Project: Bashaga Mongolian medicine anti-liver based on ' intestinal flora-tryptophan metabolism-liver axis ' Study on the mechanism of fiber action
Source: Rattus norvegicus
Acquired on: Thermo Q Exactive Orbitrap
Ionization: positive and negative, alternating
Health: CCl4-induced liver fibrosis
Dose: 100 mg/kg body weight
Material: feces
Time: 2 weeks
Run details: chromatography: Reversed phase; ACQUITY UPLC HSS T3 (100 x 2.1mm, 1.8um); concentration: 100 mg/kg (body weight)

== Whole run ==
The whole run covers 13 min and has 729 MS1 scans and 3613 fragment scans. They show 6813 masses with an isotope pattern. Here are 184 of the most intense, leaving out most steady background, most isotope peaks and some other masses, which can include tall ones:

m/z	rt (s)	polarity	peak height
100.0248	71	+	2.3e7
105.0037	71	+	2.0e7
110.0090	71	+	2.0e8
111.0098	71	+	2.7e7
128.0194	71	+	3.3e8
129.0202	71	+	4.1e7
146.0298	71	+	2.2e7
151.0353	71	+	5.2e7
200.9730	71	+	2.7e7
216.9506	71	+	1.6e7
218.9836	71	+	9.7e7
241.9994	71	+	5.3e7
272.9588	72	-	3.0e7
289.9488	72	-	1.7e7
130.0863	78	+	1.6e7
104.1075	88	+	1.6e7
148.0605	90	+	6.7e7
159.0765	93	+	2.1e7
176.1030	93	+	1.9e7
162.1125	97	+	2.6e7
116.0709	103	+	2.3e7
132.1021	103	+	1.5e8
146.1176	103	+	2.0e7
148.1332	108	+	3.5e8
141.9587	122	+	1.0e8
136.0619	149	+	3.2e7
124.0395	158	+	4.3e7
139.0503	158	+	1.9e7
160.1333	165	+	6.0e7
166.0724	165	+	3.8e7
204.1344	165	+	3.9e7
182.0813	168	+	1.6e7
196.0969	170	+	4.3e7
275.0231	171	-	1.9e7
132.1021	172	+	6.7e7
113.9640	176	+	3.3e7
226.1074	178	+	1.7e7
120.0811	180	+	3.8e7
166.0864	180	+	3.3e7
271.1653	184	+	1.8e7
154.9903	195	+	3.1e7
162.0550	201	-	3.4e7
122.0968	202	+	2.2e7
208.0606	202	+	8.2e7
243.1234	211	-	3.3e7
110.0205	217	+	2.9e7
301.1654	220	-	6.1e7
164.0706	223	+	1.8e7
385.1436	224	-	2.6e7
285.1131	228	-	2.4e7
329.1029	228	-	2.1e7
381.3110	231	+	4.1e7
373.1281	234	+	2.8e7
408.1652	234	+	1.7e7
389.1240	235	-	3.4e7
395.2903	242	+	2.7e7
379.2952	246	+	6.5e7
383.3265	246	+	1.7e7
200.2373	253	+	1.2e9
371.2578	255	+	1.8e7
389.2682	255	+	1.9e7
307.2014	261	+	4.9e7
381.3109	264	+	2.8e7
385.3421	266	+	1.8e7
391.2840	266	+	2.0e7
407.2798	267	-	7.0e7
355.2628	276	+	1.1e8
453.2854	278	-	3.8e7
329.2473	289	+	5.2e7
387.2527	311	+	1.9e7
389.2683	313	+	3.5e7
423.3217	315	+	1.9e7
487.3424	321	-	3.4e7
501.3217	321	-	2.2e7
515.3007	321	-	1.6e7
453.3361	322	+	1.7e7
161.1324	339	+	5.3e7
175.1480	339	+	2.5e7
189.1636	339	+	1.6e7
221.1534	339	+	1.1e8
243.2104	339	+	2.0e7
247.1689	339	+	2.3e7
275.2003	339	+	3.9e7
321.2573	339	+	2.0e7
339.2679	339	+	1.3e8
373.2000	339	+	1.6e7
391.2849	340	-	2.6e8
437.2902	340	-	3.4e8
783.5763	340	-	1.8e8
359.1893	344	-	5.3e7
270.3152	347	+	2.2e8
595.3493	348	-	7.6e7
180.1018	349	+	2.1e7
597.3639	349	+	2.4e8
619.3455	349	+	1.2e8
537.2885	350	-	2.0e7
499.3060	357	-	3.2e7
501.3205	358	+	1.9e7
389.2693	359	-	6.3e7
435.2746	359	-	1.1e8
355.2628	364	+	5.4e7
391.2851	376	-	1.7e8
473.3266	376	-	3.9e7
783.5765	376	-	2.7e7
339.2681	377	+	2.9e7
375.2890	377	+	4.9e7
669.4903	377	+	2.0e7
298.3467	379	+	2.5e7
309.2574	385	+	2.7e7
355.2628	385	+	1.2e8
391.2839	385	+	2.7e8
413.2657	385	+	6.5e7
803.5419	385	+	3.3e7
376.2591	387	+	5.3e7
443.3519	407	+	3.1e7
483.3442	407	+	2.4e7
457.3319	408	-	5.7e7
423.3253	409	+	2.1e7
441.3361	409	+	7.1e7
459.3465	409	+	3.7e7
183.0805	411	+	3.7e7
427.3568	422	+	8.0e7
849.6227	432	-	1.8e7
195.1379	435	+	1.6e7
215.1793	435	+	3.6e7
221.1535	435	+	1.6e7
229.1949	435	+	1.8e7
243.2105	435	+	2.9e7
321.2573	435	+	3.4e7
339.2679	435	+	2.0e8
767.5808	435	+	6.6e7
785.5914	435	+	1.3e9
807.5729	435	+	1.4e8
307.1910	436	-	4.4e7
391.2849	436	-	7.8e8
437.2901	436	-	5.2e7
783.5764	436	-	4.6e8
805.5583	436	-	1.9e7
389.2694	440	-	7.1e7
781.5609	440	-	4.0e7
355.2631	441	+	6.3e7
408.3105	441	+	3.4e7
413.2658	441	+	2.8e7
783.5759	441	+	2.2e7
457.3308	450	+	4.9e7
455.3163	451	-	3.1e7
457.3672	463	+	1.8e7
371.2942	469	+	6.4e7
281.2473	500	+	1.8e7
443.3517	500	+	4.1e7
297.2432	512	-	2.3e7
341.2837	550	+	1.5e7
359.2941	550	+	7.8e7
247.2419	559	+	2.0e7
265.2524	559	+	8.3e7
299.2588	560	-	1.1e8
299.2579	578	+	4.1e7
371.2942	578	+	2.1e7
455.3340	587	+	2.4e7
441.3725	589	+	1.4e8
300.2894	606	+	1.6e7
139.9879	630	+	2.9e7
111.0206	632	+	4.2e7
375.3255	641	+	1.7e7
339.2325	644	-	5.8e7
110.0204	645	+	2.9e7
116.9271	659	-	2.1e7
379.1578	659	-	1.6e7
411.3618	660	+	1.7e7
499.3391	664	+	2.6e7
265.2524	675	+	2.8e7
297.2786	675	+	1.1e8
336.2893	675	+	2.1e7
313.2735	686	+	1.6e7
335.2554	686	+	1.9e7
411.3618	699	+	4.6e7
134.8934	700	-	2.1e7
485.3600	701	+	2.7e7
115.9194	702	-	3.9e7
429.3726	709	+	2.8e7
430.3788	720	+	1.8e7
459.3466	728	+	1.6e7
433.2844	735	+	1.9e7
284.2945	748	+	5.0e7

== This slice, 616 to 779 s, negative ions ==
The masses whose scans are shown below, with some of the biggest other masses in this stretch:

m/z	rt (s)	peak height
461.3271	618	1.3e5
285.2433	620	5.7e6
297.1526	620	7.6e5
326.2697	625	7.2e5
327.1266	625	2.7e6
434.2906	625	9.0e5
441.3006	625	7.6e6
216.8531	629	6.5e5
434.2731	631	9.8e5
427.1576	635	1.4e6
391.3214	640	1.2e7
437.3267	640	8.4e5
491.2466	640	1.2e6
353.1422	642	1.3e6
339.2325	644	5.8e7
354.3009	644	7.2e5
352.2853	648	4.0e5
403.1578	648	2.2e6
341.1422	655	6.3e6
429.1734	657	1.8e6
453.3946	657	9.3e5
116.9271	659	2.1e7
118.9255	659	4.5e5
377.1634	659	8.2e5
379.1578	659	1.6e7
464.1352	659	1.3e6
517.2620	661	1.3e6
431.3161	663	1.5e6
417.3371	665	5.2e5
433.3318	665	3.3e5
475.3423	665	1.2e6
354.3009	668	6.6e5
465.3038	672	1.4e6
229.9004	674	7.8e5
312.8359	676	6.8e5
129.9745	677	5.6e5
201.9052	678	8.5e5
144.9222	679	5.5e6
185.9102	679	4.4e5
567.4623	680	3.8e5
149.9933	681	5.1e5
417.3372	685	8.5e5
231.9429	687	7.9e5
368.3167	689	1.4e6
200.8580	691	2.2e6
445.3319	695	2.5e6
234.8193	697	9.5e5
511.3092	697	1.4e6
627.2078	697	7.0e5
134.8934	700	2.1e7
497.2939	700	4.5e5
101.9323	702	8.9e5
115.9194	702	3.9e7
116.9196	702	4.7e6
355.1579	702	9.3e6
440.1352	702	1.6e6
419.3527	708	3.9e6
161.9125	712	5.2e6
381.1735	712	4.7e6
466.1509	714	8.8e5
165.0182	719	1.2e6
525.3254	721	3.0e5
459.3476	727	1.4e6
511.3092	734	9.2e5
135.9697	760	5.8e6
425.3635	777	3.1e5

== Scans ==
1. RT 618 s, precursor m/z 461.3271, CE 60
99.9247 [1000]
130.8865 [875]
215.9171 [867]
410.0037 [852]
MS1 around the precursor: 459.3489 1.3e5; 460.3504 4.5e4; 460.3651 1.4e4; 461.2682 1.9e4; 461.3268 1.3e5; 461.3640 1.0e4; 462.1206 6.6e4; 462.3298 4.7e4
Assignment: Ion formula probably C28H45O5-. Some main peaks are unassigned, so the spectrum may be mixed.

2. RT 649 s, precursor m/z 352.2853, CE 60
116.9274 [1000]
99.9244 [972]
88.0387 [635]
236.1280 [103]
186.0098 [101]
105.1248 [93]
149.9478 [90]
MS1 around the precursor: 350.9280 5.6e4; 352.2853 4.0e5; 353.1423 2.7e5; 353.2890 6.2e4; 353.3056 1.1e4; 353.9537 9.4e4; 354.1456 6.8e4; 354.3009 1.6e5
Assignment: Ion formula probably C21H38NO3-. Some main peaks are unassigned, so the spectrum may be mixed.

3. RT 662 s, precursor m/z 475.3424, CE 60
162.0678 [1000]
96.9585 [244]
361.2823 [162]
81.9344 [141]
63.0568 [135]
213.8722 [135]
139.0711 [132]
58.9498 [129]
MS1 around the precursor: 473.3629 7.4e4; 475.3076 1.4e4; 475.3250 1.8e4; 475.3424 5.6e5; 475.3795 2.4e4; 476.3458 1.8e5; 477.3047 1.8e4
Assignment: Ion formula probably C29H47O5-. Some main peaks are unassigned, so the spectrum may be mixed.

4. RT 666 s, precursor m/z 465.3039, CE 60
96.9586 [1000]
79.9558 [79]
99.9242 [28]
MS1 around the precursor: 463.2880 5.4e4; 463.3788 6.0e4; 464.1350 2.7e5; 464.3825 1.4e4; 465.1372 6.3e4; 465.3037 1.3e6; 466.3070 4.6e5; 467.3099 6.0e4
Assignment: Ion formula probably C27H45O4S-.

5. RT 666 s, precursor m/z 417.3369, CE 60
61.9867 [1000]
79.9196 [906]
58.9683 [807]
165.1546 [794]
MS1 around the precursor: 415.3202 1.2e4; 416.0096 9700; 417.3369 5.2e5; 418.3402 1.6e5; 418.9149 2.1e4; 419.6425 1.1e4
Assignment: Ion formula probably C27H45O3-. Some main peaks are unassigned, so the spectrum may be mixed.

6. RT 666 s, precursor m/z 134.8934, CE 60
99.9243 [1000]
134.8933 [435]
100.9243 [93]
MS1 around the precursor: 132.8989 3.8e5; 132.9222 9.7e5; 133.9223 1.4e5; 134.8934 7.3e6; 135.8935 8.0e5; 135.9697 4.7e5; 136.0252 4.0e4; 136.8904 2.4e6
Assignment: Likely inorganic or metal-containing ion.

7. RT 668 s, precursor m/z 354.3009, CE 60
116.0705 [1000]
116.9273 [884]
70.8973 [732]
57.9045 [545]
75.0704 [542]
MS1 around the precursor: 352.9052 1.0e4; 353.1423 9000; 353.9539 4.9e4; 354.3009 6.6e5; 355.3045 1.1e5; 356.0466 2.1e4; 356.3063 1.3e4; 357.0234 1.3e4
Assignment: The ion is C21H40NO3-. This scan alone may not settle the call. Some main peaks are unassigned, so the spectrum may be mixed.

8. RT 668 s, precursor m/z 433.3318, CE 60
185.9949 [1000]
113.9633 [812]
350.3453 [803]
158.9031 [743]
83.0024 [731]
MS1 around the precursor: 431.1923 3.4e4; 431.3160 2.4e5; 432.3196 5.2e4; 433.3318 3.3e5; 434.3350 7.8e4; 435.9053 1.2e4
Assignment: Ion formula probably C27H45O4-. This scan alone may not settle the call. Some main peaks are unassigned, so the spectrum may be mixed.

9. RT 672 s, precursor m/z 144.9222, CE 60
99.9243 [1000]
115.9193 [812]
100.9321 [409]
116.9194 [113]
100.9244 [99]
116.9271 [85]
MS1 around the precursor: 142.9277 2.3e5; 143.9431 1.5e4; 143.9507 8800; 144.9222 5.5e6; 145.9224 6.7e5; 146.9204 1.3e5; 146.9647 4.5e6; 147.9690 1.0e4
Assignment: Likely inorganic or metal-containing ion.

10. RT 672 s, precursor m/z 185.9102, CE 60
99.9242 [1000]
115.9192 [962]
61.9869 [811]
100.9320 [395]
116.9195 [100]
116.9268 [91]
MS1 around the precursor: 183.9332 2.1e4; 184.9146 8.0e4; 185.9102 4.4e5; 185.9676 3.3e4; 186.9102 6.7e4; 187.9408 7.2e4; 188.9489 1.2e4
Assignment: Likely inorganic or metal-containing ion.

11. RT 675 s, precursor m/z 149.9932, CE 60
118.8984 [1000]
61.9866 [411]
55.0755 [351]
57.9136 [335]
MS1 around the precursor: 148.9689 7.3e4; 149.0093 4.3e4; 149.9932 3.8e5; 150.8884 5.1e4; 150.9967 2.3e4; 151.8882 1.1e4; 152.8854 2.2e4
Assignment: Likely inorganic or metal-containing ion.

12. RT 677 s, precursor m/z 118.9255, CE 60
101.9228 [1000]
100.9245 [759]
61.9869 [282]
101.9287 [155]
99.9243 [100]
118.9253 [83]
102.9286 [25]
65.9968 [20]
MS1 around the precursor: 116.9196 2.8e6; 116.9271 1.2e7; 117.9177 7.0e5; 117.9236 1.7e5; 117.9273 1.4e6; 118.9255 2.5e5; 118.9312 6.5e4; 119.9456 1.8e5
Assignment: Likely inorganic or metal-containing ion.

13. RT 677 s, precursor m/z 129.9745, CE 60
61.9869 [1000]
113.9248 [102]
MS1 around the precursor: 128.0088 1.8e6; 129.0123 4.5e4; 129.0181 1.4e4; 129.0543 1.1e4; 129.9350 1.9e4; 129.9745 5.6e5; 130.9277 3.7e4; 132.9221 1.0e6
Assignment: Likely inorganic or metal-containing ion.

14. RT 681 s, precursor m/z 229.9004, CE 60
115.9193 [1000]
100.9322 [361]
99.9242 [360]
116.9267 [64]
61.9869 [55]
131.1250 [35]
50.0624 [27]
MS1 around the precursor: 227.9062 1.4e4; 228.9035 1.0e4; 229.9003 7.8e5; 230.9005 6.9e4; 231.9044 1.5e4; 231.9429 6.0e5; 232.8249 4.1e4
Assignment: Likely inorganic or metal-containing ion.

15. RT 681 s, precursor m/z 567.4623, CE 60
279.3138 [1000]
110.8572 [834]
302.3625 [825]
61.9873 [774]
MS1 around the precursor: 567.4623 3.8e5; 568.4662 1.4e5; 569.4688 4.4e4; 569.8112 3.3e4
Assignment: Ion formula probably C34H63O6-. This scan alone may not settle the call. Some main peaks are unassigned, so the spectrum may be mixed.

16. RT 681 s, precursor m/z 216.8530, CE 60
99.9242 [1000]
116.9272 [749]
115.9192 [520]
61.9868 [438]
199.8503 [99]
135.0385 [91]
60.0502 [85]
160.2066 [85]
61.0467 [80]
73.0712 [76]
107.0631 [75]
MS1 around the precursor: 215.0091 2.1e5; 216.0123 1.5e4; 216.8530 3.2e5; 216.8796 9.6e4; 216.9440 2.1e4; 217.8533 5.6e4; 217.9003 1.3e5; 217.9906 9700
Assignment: Likely inorganic or metal-containing ion.

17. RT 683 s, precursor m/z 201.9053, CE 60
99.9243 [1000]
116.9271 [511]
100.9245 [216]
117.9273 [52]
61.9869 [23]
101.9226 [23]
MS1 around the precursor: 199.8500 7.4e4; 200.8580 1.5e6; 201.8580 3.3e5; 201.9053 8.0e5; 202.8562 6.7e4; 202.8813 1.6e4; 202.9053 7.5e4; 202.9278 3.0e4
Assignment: Likely inorganic or metal-containing ion.

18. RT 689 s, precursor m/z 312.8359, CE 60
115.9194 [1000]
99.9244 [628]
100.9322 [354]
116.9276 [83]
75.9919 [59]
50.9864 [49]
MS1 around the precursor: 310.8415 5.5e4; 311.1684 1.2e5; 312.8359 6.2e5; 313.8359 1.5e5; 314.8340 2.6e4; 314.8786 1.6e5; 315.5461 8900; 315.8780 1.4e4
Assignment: Likely inorganic or metal-containing ion.

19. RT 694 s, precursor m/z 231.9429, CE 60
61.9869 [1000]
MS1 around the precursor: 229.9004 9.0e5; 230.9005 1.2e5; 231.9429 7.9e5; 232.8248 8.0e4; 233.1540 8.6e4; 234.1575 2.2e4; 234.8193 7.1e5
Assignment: Likely inorganic or metal-containing ion.

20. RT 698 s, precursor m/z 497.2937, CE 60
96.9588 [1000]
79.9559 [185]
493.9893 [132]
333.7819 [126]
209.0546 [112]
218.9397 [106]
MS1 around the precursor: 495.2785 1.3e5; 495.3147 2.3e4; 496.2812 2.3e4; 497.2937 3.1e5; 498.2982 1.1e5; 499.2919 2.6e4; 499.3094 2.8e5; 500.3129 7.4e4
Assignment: Ion formula probably C27H45O6S-.

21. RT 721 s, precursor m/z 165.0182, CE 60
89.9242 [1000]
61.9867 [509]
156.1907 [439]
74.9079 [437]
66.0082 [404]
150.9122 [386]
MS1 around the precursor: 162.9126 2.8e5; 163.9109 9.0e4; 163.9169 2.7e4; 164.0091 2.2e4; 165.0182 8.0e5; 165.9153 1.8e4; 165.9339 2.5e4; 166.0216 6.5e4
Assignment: Likely inorganic or metal-containing ion.

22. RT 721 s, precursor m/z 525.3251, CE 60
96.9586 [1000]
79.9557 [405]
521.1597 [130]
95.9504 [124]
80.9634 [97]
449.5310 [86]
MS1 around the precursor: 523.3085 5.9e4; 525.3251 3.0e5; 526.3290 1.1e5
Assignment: The ion is C29H49O6S-. Another ion of the same compound would help confirm this.

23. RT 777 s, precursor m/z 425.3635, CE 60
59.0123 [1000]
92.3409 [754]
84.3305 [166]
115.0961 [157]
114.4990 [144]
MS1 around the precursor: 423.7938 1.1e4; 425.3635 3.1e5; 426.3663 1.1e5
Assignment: Ion formula probably C26H49O4-. This scan alone may not settle the call. Some main peaks are unassigned, so the spectrum may be mixed.

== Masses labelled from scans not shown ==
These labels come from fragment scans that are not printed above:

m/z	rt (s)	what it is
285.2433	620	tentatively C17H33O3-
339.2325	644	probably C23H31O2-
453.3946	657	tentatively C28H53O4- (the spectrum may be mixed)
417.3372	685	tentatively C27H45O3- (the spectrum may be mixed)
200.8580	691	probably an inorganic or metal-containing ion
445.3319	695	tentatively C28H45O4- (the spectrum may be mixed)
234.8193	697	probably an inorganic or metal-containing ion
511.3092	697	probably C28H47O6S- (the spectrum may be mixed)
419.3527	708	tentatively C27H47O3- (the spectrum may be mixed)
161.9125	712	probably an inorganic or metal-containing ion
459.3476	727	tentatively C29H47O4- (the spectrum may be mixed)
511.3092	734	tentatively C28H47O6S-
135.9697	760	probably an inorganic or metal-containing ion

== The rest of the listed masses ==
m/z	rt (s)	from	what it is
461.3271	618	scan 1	tentatively C28H45O5- (the spectrum may be mixed)
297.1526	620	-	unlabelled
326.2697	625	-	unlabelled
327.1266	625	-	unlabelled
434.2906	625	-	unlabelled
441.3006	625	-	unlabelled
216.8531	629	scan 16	probably an inorganic or metal-containing ion
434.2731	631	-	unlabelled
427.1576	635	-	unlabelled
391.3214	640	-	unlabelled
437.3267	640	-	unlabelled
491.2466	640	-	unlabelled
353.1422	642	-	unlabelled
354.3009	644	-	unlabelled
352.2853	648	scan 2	tentatively C21H38NO3- (the spectrum may be mixed)
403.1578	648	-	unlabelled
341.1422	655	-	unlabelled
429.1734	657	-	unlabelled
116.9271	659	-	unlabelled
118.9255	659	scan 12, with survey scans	probably an isotope peak of 116.9271
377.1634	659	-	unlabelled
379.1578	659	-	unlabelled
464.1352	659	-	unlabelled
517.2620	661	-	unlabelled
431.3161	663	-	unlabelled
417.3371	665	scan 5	tentatively C27H45O3- (the spectrum may be mixed)
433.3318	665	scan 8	tentatively C27H45O4- (the spectrum may be mixed)
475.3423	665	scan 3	tentatively C29H47O5- (the spectrum may be mixed)
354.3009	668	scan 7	probably C21H40NO3- (the spectrum may be mixed)
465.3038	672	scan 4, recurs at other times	tentatively C27H45O4S- (perhaps background, or a peak's tail)
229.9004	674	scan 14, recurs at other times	probably an inorganic or metal-containing ion (perhaps background, or a peak's tail)
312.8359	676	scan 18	probably an inorganic or metal-containing ion
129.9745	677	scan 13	probably an inorganic or metal-containing ion
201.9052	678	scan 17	probably an inorganic or metal-containing ion
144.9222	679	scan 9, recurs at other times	probably an inorganic or metal-containing ion (perhaps background, or a peak's tail)
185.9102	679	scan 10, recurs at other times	probably an inorganic or metal-containing ion (perhaps background, or a peak's tail)
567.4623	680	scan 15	tentatively C34H63O6- (the spectrum may be mixed)
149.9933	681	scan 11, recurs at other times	probably an inorganic or metal-containing ion (perhaps background, or a peak's tail)
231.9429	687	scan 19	probably an inorganic or metal-containing ion
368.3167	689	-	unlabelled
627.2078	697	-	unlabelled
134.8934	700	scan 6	probably an inorganic or metal-containing ion
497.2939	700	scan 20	tentatively C27H45O6S-
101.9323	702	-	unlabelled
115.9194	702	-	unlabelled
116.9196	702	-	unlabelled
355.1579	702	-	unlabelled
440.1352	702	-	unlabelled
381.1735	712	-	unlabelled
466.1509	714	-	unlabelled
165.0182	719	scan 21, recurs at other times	probably an inorganic or metal-containing ion (perhaps background, or a peak's tail)
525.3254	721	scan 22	probably C29H49O6S-
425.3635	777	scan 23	tentatively C26H49O4- (the spectrum may be mixed)